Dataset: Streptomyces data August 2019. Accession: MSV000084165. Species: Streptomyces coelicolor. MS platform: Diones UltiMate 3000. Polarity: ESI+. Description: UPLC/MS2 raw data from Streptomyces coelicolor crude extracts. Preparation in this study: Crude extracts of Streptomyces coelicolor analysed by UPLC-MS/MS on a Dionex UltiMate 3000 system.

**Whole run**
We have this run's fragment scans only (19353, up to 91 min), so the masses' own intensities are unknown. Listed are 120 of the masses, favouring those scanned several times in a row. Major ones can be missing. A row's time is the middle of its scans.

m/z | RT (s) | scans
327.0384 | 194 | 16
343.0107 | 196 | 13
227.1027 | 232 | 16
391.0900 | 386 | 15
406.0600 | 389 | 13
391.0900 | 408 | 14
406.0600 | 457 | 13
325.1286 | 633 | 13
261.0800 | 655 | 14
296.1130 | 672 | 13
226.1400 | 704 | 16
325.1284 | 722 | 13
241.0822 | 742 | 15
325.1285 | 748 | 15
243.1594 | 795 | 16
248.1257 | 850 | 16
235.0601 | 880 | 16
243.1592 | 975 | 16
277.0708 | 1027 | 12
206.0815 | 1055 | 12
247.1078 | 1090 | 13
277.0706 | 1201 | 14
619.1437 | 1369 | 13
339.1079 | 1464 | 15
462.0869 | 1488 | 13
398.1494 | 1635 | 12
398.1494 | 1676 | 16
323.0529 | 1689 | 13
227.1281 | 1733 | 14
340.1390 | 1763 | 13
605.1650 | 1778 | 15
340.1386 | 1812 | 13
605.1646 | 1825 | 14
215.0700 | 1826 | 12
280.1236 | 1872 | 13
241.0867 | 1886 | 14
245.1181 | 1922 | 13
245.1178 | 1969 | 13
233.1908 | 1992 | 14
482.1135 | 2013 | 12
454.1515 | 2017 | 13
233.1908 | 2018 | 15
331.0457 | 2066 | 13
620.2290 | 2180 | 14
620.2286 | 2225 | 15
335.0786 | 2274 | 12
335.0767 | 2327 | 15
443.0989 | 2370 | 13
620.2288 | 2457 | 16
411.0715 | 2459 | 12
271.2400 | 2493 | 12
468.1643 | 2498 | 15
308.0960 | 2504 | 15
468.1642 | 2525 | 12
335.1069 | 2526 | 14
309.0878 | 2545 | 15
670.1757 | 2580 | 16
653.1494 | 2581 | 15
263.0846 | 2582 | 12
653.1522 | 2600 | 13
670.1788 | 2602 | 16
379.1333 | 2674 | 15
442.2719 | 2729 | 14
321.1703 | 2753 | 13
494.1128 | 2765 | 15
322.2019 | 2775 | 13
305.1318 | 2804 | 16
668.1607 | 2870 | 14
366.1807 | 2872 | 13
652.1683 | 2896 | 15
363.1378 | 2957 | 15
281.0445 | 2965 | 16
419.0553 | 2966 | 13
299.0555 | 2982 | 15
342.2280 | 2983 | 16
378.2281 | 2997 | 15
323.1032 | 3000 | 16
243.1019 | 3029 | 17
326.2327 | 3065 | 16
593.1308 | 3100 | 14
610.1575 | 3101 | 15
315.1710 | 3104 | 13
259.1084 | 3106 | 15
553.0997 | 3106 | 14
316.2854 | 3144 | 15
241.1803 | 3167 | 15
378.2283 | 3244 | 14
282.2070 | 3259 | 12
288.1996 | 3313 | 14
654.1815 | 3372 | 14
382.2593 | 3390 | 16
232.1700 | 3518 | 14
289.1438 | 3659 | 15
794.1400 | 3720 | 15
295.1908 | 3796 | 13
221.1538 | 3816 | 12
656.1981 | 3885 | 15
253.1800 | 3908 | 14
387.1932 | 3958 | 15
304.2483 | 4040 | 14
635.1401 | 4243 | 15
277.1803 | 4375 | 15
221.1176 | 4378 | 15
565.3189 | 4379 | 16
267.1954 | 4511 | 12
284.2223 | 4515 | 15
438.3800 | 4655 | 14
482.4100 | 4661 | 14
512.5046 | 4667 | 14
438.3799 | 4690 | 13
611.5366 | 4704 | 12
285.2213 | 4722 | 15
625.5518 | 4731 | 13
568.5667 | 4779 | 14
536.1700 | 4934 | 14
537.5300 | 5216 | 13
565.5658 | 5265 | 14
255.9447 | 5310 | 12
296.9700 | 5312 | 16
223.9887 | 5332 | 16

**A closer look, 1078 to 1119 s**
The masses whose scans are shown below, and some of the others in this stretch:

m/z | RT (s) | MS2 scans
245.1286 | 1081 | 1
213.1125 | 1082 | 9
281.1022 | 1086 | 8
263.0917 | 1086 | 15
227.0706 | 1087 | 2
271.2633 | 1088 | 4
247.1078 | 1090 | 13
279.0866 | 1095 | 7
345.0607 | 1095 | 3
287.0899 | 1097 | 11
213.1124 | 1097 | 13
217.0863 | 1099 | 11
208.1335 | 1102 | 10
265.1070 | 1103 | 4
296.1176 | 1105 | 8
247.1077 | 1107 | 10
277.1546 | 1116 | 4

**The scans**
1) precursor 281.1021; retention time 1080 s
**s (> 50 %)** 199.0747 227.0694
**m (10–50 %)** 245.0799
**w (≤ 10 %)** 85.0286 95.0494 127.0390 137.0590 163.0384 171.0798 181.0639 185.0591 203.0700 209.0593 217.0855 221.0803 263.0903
Ion C14H17O6+, likely [M+H]+ of C14H16O6; structure open. Confidence 0.93.
Fragment ions:
- 127.0390 C6H7O3+
- 163.0384 C9H7O3+
- 181.0639 C13H9O+
- 185.0591 C12H9O2+
- 199.0747 C13H11O2+
- 227.0694 C14H11O3+ (loss of 3 H2O)
- 245.0799 C14H13O4+ (loss of 2 H2O)
- 263.0903 C14H15O5+ (loss of H2O)
Possible structures for C14H16O6 [M+H]+ (probability):
- 30% Juglomycin I, O=C(O)CC(O)CC1CC(=O)c2c(O)cccc2C1O
- 70% something else

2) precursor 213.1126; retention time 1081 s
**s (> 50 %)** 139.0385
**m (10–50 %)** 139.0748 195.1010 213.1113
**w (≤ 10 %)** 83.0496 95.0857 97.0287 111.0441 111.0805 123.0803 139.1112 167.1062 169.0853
Ion C11H17O4+, likely [M+H]+ of C11H16O4; structure open. Confidence 0.97.
Fragment ions:
- 83.0496 C5H7O+
- 97.0287 C5H5O2+
- 123.0803 C8H11O+ (loss of C3H6O3)
- 139.0385 C7H7O3+ (loss of C4H10O)
- 139.0748 C8H11O2+ (loss of C3H6O2)
- 169.0853 C9H13O3+ (loss of C2H4O)
- 195.1010 C11H15O3+ (loss of H2O)
- 213.1113 C11H17O4+ precursor
Possible structures for C11H16O4 [M+H]+ (probability):
- 22% Germicidin O, Cc1c(C(C)C(C)O)oc(=O)c(C)c1O
- 17% Germicidin N, CCc1c(O)cc(C(C)C(C)O)oc1=O
- 61% something else

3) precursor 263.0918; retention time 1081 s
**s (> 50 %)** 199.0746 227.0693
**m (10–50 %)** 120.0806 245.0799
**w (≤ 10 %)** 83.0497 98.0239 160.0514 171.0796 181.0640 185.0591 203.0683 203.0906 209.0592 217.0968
Ion C14H15O5+; neutral C14H14O5, RDBE 8; structure open.
Fragment ions:
- 181.0640 C13H9O+
- 185.0591 C12H9O2+ (loss of C2H6O3)
- 199.0746 C13H11O2+ (loss of CH2O2 + H2O)
- 227.0693 C14H11O3+ (loss of 2 H2O)
- 245.0799 C14H13O4+ (loss of H2O)

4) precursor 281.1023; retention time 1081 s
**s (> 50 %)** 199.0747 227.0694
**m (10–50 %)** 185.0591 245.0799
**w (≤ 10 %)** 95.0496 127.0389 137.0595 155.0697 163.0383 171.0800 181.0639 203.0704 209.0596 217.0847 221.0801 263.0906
Ion C14H17O6+, likely [M+H]+ of C14H16O6; structure open. Confidence 0.93.
Fragment ions:
- 127.0389 C6H7O3+
- 163.0383 C9H7O3+
- 181.0639 C13H9O+
- 185.0591 C12H9O2+
- 199.0747 C13H11O2+
- 227.0694 C14H11O3+ (loss of 3 H2O)
- 245.0799 C14H13O4+ (loss of 2 H2O)
- 263.0906 C14H15O5+ (loss of H2O)
Possible structures for C14H16O6 [M+H]+ (probability):
- 30% Juglomycin I, O=C(O)CC(O)CC1CC(=O)c2c(O)cccc2C1O
- 70% something else

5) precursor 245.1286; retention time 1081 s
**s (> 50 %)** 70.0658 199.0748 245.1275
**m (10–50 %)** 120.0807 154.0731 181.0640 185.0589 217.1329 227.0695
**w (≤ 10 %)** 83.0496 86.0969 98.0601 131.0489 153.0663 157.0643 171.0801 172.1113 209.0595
The ion is C14H17N2O2+. Confidence 1.00. Likely class: Carboxylic acids and derivatives.
Fragment ions:
- 70.0658 C4H8N+
- 83.0496 C5H7O+
- 98.0601 C5H8NO+
- 120.0807 C8H10N+
- 154.0731 C7H10N2O2+•
- 157.0643 C11H9O+ (loss of C3H8N2O)
- 171.0801 C12H11O+ (loss of C2H6N2O)
- 172.1113 C12H14N+ (loss of C2H3NO2)
- 181.0640 C13H9O+
- 185.0589 C12H9O2+ (loss of C2H8N2)
- 199.0748 C13H11O2+ (loss of CH6N2)
- 217.1329 C13H17N2O+ (loss of CO)
- 245.1275 C14H17N2O2+ precursor

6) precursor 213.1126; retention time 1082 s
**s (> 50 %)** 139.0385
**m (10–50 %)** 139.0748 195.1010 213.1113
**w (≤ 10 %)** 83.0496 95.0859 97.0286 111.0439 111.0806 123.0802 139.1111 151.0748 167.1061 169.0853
The ion is C11H17O4+. Confidence 0.97.
Fragment ions:
- 83.0496 C5H7O+
- 97.0286 C5H5O2+
- 139.0385 C7H7O3+ (loss of C4H10O)
- 139.0748 C8H11O2+ (loss of C3H6O2)
- 169.0853 C9H13O3+ (loss of C2H4O)
- 195.1010 C11H15O3+ (loss of H2O)
- 213.1113 C11H17O4+ precursor

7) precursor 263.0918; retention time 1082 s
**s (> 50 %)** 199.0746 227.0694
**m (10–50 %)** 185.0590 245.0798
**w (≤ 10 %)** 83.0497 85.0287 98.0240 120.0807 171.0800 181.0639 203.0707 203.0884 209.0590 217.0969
Ion C14H15O5+, likely [M+H]+ of C14H14O5; structure open. Confidence 0.79.
Fragment ions:
- 181.0639 C13H9O+
- 185.0590 C12H9O2+ (loss of C2H6O3)
- 199.0746 C13H11O2+ (loss of CH2O2 + H2O)
- 227.0694 C14H11O3+ (loss of 2 H2O)
- 245.0798 C14H13O4+ (loss of H2O)

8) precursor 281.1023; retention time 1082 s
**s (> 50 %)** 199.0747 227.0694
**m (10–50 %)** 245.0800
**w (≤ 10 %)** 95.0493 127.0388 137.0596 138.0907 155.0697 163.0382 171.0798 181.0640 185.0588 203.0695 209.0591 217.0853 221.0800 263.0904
Ion C14H17O6+, likely [M+H]+ of C14H16O6; structure open. Confidence 0.93.
Fragment ions:
- 127.0388 C6H7O3+
- 163.0382 C9H7O3+
- 181.0640 C13H9O+
- 185.0588 C12H9O2+
- 199.0747 C13H11O2+
- 227.0694 C14H11O3+ (loss of 3 H2O)
- 245.0800 C14H13O4+ (loss of 2 H2O)
Possible structures for C14H16O6 [M+H]+ (probability):
- 30% Juglomycin I, O=C(O)CC(O)CC1CC(=O)c2c(O)cccc2C1O
- 70% something else

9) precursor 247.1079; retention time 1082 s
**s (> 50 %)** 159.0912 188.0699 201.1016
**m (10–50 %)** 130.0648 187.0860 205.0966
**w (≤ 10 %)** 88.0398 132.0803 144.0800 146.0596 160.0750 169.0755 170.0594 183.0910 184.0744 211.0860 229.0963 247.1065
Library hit: N-Acetyltryptophan; C13H14N2O3; [M+H]+; CC(O)=NC(Cc1c[nH]c2ccccc12)C(=O)O. (Carboxylic acids and derivatives).
Fragment ions:
- 88.0398 C3H6NO2+
- 130.0648 C9H8N+ indolylmethyl (quinolinium)
- 132.0803 C9H10N+ from *Cc1c[nH]c2ccccc12
- 144.0800 C10H10N+
- 146.0596 C9H8NO+
- 159.0912 C10H11N2+ tryptophan immonium
- 160.0750 C10H10NO+ (loss of C3H5NO2)
- 169.0755 C11H9N2+ (loss of C2H6O3)
- 170.0594 C11H8NO+ (loss of C2H7NO2)
- 183.0910 C12H11N2+ (loss of CH2O2 + H2O)
- 187.0860 C11H11N2O+ (loss of C2H4O2)
- 188.0699 C11H10NO2+ from *C(Cc1c[nH]c2ccccc12)C(=O)O
- 201.1016 C12H13N2O+ (loss of CH2O2)
- 205.0966 C11H13N2O2+ (loss of C2H2O)
- 211.0860 C13H11N2O+ (loss of 2 H2O)
- 229.0963 C13H13N2O2+ (loss of H2O)
- 247.1065 C13H15N2O3+ precursor

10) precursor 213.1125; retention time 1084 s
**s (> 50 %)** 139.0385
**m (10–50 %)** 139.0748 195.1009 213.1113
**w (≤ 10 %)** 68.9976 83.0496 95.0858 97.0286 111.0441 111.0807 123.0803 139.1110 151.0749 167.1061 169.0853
Ion C11H17O4+, likely [M+H]+ of C11H16O4; structure open. Confidence 0.97.
Fragment ions:
- 83.0496 C5H7O+
- 97.0286 C5H5O2+
- 139.0385 C7H7O3+ (loss of C4H10O)
- 139.0748 C8H11O2+ (loss of C3H6O2)
- 169.0853 C9H13O3+ (loss of C2H4O)
- 195.1009 C11H15O3+ (loss of H2O)
- 213.1113 C11H17O4+ precursor
Possible structures for C11H16O4 [M+H]+ (probability):
- 22% Germicidin O, Cc1c(C(C)C(C)O)oc(=O)c(C)c1O
- 17% Germicidin N, CCc1c(O)cc(C(C)C(C)O)oc1=O
- 61% something else

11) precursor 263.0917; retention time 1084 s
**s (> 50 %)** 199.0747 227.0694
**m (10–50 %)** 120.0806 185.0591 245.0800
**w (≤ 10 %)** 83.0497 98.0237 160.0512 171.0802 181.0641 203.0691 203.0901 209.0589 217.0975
Best formula C14H14O5 as [M+H]+; not identified further.
Fragment ions:
- 181.0641 C13H9O+
- 185.0591 C12H9O2+ (loss of C2H6O3)
- 199.0747 C13H11O2+ (loss of CH2O2 + H2O)
- 227.0694 C14H11O3+ (loss of 2 H2O)
- 245.0800 C14H13O4+ (loss of H2O)

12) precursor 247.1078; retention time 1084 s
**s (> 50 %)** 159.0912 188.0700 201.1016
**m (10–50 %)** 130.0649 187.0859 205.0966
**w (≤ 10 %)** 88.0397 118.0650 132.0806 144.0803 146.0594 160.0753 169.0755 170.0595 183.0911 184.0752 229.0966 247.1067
Putatively N-Acetyltryptophan (C13H14N2O3, [M+H]+): CC(O)=NC(Cc1c[nH]c2ccccc12)C(=O)O. (Carboxylic acids and derivatives).
Fragment ions:
- 88.0397 C3H6NO2+
- 118.0650 C8H8N+ from *c1c[nH]c2ccccc12
- 130.0649 C9H8N+ indolylmethyl (quinolinium)
- 132.0806 C9H10N+ from *Cc1c[nH]c2ccccc12
- 144.0803 C10H10N+
- 146.0594 C9H8NO+
- 159.0912 C10H11N2+ tryptophan immonium
- 160.0753 C10H10NO+ (loss of C3H5NO2)
- 169.0755 C11H9N2+ (loss of C2H6O3)
- 170.0595 C11H8NO+ (loss of C2H7NO2)
- 183.0911 C12H11N2+ (loss of CH2O2 + H2O)
- 184.0752 C12H10NO+ (loss of CH5NO2)
- 187.0859 C11H11N2O+ (loss of C2H4O2)
- 188.0700 C11H10NO2+ from *C(Cc1c[nH]c2ccccc12)C(=O)O
- 201.1016 C12H13N2O+ (loss of CH2O2)
- 205.0966 C11H13N2O2+ (loss of C2H2O)
- 229.0966 C13H13N2O2+ (loss of H2O)
- 247.1067 C13H15N2O3+ precursor

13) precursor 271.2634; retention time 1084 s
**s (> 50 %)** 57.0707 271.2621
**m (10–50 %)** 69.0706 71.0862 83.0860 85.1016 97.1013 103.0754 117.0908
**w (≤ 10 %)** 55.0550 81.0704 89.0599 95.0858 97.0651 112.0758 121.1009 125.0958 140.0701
Ion C17H35O2+, likely [M+H]+ of C17H34O2; structure open. Confidence 0.98. Likely class: Fatty Acyls.
Fragment ions:
- 55.0550 C4H7+
- 57.0707 C4H9+
- 69.0706 C5H9+
- 71.0862 C5H11+
- 81.0704 C6H9+
- 83.0860 C6H11+
- 85.1016 C6H13+
- 95.0858 C7H11+
- 97.0651 C6H9O+
- 97.1013 C7H13+
- 103.0754 C5H11O2+
- 117.0908 C6H13O2+
- 121.1009 C9H13+
- 125.0958 C8H13O+
- 271.2621 C17H35O2+ precursor
Possible structures for C17H34O2 [M+H]+ (probability):
- 38% Methyl hexadecanoate, CCCCCCCCCCCCCCCC(=O)OC
- 62% something else

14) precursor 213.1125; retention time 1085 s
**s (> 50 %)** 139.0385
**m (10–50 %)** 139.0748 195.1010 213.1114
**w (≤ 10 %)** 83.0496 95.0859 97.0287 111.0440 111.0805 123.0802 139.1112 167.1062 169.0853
Ion C11H17O4+, likely [M+H]+ of C11H16O4; structure open. Confidence 0.97.
Fragment ions:
- 83.0496 C5H7O+
- 97.0287 C5H5O2+
- 139.0385 C7H7O3+ (loss of C4H10O)
- 139.0748 C8H11O2+ (loss of C3H6O2)
- 169.0853 C9H13O3+ (loss of C2H4O)
- 195.1010 C11H15O3+ (loss of H2O)
- 213.1114 C11H17O4+ precursor
Possible structures for C11H16O4 [M+H]+ (probability):
- 22% Germicidin O, Cc1c(C(C)C(C)O)oc(=O)c(C)c1O
- 17% Germicidin N, CCc1c(O)cc(C(C)C(C)O)oc1=O
- 61% something else

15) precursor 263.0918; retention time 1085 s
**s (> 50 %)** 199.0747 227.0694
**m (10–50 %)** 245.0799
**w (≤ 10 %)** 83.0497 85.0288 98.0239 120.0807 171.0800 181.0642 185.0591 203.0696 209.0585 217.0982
The ion is C14H15O5+. Confidence 0.99.
Fragment ions:
- 181.0642 C13H9O+
- 185.0591 C12H9O2+ (loss of C2H6O3)
- 199.0747 C13H11O2+ (loss of CH2O2 + H2O)
- 227.0694 C14H11O3+ (loss of 2 H2O)
- 245.0799 C14H13O4+ (loss of H2O)

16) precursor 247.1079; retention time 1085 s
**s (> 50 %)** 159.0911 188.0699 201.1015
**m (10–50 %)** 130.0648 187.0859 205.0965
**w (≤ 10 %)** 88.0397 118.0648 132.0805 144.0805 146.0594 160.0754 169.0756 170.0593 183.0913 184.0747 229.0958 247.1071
[M+H]+, C13H14N2O3, CC(O)=NC(Cc1c[nH]c2ccccc12)C(=O)O, N-Acetyltryptophan [level 2] Regioisomers cannot be ruled out by MS2. Belongs to Carboxylic acids and derivatives.
Fragment ions:
- 88.0397 C3H6NO2+
- 118.0648 C8H8N+ from *c1c[nH]c2ccccc12
- 130.0648 C9H8N+ indolylmethyl (quinolinium)
- 132.0805 C9H10N+ from *Cc1c[nH]c2ccccc12
- 144.0805 C10H10N+
- 146.0594 C9H8NO+
- 159.0911 C10H11N2+ tryptophan immonium
- 160.0754 C10H10NO+ (loss of C3H5NO2)
- 169.0756 C11H9N2+ (loss of C2H6O3)
- 170.0593 C11H8NO+ (loss of C2H7NO2)
- 183.0913 C12H11N2+ (loss of CH2O2 + H2O)
- 184.0747 C12H10NO+ (loss of CH5NO2)
- 187.0859 C11H11N2O+ (loss of C2H4O2)
- 188.0699 C11H10NO2+ from *C(Cc1c[nH]c2ccccc12)C(=O)O
- 201.1015 C12H13N2O+ (loss of CH2O2)
- 205.0965 C11H13N2O2+ (loss of C2H2O)
- 229.0958 C13H13N2O2+ (loss of H2O)
- 247.1071 C13H15N2O3+ precursor

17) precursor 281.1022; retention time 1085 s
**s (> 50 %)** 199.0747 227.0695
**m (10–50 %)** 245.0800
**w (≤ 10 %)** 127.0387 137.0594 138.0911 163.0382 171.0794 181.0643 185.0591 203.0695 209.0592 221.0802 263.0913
Ion C14H17O6+, likely [M+H]+ of C14H16O6; structure open. Confidence 0.93.
Fragment ions:
- 127.0387 C6H7O3+
- 163.0382 C9H7O3+
- 181.0643 C13H9O+
- 185.0591 C12H9O2+
- 199.0747 C13H11O2+
- 227.0695 C14H11O3+ (loss of 3 H2O)
- 245.0800 C14H13O4+ (loss of 2 H2O)
Possible structures for C14H16O6 [M+H]+ (probability):
- 30% Juglomycin I, O=C(O)CC(O)CC1CC(=O)c2c(O)cccc2C1O
- 70% something else

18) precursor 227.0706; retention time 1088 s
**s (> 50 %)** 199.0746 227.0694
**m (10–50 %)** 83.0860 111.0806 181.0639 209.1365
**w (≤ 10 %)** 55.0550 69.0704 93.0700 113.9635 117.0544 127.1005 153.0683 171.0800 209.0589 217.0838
The ion is C14H11O3+. Confidence 1.00.
Fragment ions:
- 171.0800 C12H11O+ (loss of C2O2)
- 181.0639 C13H9O+ (loss of CH2O2)
- 199.0746 C13H11O2+ (loss of CO)
- 209.0589 C14H9O2+ (loss of H2O)
- 227.0694 C14H11O3+ precursor

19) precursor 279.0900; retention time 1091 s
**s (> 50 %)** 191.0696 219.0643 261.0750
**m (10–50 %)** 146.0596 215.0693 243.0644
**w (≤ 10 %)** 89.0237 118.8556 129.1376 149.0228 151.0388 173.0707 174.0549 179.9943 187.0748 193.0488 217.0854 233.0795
Reads as calcium adduct ion (CaC13H19O4+). Confidence 0.51.

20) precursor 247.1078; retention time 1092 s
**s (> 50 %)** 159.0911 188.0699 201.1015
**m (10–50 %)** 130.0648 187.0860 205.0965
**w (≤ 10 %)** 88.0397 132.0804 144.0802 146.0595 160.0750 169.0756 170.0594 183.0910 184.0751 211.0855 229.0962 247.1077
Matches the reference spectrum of N-Acetyltryptophan. Formula C13H14N2O3, ion [M+H]+, structure CC(O)=NC(Cc1c[nH]c2ccccc12)C(=O)O. Belongs to Carboxylic acids and derivatives.
Fragment ions:
- 88.0397 C3H6NO2+
- 130.0648 C9H8N+ indolylmethyl (quinolinium)
- 132.0804 C9H10N+ from *Cc1c[nH]c2ccccc12
- 144.0802 C10H10N+
- 146.0595 C9H8NO+
- 159.0911 C10H11N2+ tryptophan immonium
- 160.0750 C10H10NO+ (loss of C3H5NO2)
- 169.0756 C11H9N2+ (loss of C2H6O3)
- 170.0594 C11H8NO+ (loss of C2H7NO2)
- 183.0910 C12H11N2+ (loss of CH2O2 + H2O)
- 184.0751 C12H10NO+ (loss of CH5NO2)
- 187.0860 C11H11N2O+ (loss of C2H4O2)
- 188.0699 C11H10NO2+ from *C(Cc1c[nH]c2ccccc12)C(=O)O
- 201.1015 C12H13N2O+ (loss of CH2O2)
- 205.0965 C11H13N2O2+ (loss of C2H2O)
- 211.0855 C13H11N2O+ (loss of 2 H2O)
- 229.0962 C13H13N2O2+ (loss of H2O)
- 247.1077 C13H15N2O3+ precursor

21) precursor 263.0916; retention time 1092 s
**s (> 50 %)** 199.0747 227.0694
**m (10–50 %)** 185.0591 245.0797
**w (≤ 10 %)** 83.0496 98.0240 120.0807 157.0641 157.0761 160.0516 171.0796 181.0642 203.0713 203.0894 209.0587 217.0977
Ion C14H15O5+, likely [M+H]+ of C14H14O5; structure open. Confidence 0.79.
Fragment ions:
- 181.0642 C13H9O+
- 185.0591 C12H9O2+ (loss of C2H6O3)
- 199.0747 C13H11O2+ (loss of CH2O2 + H2O)
- 227.0694 C14H11O3+ (loss of 2 H2O)
- 245.0797 C14H13O4+ (loss of H2O)

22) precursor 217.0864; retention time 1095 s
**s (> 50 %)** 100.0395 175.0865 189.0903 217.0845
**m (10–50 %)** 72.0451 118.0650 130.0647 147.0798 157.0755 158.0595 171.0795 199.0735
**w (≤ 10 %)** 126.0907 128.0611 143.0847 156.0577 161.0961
The ion is C13H13O3+. A better scan would help confirm this. Some main peaks are unassigned, so the spectrum may be mixed.

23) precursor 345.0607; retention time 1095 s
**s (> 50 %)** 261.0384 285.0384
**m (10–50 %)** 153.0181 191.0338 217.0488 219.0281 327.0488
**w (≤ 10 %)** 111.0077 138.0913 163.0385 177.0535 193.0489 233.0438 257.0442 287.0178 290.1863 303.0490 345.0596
The ion is C17H13O8+. Confidence 0.97.
Fragment ions:
- 111.0077 C5H3O3+
- 153.0181 C7H5O4+
- 191.0338 C10H7O4+
- 193.0489 C10H9O4+
- 217.0488 C12H9O4+
- 219.0281 C11H7O5+
- 233.0438 C12H9O5+
- 261.0384 C13H9O6+ (loss of C4H4O2)
- 285.0384 C15H9O6+ (loss of C2H4O2)
- 327.0488 C17H11O7+ (loss of H2O)
- 345.0596 C17H13O8+ precursor

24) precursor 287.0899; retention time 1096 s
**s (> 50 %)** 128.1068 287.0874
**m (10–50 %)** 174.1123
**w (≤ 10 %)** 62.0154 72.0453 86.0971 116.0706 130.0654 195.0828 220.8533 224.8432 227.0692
The ion is C14H16NaO5+. This ion alone may not settle the call. Some main peaks are unassigned, so the spectrum may be mixed.

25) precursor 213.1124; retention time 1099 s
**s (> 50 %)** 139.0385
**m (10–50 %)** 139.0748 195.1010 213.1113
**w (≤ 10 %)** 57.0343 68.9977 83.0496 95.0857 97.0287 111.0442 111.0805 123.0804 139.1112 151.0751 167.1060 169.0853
Ion C11H17O4+, likely [M+H]+ of C11H16O4; structure open. Confidence 0.97.
Fragment ions:
- 83.0496 C5H7O+
- 97.0287 C5H5O2+
- 139.0385 C7H7O3+ (loss of C4H10O)
- 139.0748 C8H11O2+ (loss of C3H6O2)
- 167.1060 C10H15O2+ (loss of CH2O2)
- 169.0853 C9H13O3+ (loss of C2H4O)
- 195.1010 C11H15O3+ (loss of H2O)
- 213.1113 C11H17O4+ precursor
Possible structures for C11H16O4 [M+H]+ (probability):
- 22% Germicidin O, Cc1c(C(C)C(C)O)oc(=O)c(C)c1O
- 17% Germicidin N, CCc1c(O)cc(C(C)C(C)O)oc1=O
- 61% something else

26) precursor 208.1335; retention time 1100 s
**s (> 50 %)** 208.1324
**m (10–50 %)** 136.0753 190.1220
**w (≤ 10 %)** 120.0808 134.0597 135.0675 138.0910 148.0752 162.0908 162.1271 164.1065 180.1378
The ion is C12H18NO2+. Confidence 1.00.
Fragment ions:
- 134.0597 C8H8NO+ (loss of C4H10O)
- 135.0675 C8H9NO+•
- 136.0753 C8H10NO+ (loss of C4H8O)
- 138.0910 C8H12NO+ (loss of C4H6O)
- 148.0752 C9H10NO+ (loss of C3H8O)
- 162.0908 C10H12NO+ (loss of C2H6O)
- 164.1065 C10H14NO+ (loss of C2H4O)
- 190.1220 C12H16NO+ (loss of H2O)
- 208.1324 C12H18NO2+ precursor

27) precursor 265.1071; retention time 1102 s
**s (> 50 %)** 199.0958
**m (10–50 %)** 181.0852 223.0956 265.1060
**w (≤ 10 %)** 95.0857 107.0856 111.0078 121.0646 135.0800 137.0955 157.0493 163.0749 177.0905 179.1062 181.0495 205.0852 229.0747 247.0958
The ion is C14H17O5+. Confidence 1.00.
Fragment ions:
- 107.0856 C8H11+
- 111.0078 C5H3O3+
- 135.0800 C9H11O+
- 163.0749 C10H11O2+
- 177.0905 C11H13O2+ (loss of C3H4O3)
- 181.0495 C9H9O4+ (loss of C5H8O)
- 181.0852 C10H13O3+ (loss of C4H4O2)
- 199.0958 C10H15O4+ (loss of C4H2O)
- 205.0852 C12H13O3+ (loss of C2H4O2)
- 223.0956 C12H15O4+ (loss of C2H2O)
- 247.0958 C14H15O4+ (loss of H2O)
- 265.1060 C14H17O5+ precursor

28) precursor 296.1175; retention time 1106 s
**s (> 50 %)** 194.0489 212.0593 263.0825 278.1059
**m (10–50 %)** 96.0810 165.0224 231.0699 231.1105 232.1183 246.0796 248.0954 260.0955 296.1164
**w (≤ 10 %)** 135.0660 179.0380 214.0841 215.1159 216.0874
Best ion formula, uncertain: C12H18N5O2S+. Confidence 0.81.
Fragment ions:
- 96.0810 C6H10N+
- 135.0660 C6H7N4+
- 165.0224 C6H5N4S+
- 179.0380 C7H7N4S+
- 194.0489 C7H8N5S+
- 212.0593 C7H10N5OS+ (loss of C5H8O)
- 216.0874 C10H10N5O+
- 231.0699 C11H11N4S+
- 231.1105 C11H13N5O+•
- 232.1183 C11H14N5O+ (loss of CH4OS)
- 246.0796 C11H12N5S+
- 248.0954 C11H14N5S+ (loss of CH4O2)
- 260.0955 C12H14N5S+ (loss of 2 H2O)
- 263.0825 C11H13N5OS+•
- 278.1059 C12H16N5OS+ (loss of H2O)
- 296.1164 C12H18N5O2S+ precursor

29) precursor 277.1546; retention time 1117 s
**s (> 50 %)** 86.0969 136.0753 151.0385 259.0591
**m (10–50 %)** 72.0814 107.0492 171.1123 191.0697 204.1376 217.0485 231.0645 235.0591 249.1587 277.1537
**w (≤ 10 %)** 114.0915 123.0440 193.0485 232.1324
Ion C15H21N2O3+, likely [M+H]+ of C15H20N2O3; structure open. Confidence 0.95. Likely class: Carboxylic acids and derivatives.
Fragment ions:
- 72.0814 C4H10N+
- 86.0969 C5H12N+
- 107.0492 C7H7O+
- 114.0915 C6H12NO+
- 123.0440 C7H7O2+
- 136.0753 C8H10NO+
- 151.0385 C8H7O3+
- 171.1123 C8H15N2O2+
- 191.0697 C11H11O3+ (loss of C4H10N2)
- 204.1376 C13H18NO+ (loss of C2H3NO2)
- 232.1324 C14H18NO2+ (loss of CH3NO)
- 249.1587 C14H21N2O2+ (loss of CO)
- 277.1537 C15H21N2O3+ precursor

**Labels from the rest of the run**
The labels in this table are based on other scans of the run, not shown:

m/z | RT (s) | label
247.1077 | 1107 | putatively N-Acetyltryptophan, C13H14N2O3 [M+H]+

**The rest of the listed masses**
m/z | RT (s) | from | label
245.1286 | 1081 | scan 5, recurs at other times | C14H17N2O2+ (perhaps background, or a peak's tail)
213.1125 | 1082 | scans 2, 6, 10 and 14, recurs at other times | probably C11H16O4 [M+H]+ (perhaps background, or a peak's tail)
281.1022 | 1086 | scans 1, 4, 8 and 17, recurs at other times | probably C14H16O6 [M+H]+ (perhaps background, or a peak's tail)
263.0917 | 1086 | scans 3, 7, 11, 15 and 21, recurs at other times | probably C14H14O5 [M+H]+ (perhaps background, or a peak's tail)
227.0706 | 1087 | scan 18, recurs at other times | C14H11O3+ (perhaps background, or a peak's tail)
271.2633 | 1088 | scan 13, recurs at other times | probably C17H34O2 [M+H]+ (perhaps background, or a peak's tail)
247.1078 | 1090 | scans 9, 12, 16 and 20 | putatively N-Acetyltryptophan, C13H14N2O3 [M+H]+
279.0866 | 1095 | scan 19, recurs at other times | probably a calcium adduct ion (perhaps background, or a peak's tail)
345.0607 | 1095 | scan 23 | C17H13O8+
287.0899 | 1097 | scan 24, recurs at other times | probably C14H16NaO5+ (the spectrum may be mixed) (perhaps background, or a peak's tail)
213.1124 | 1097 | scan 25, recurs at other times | probably C11H16O4 [M+H]+ (perhaps background, or a peak's tail)
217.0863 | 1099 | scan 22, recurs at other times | probably C13H13O3+ (the spectrum may be mixed) (perhaps background, or a peak's tail)
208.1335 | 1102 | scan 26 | C12H18NO2+
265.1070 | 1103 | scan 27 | C14H17O5+
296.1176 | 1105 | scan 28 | tentatively C12H18N5O2S+
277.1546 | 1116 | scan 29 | probably C15H20N2O3 [M+H]+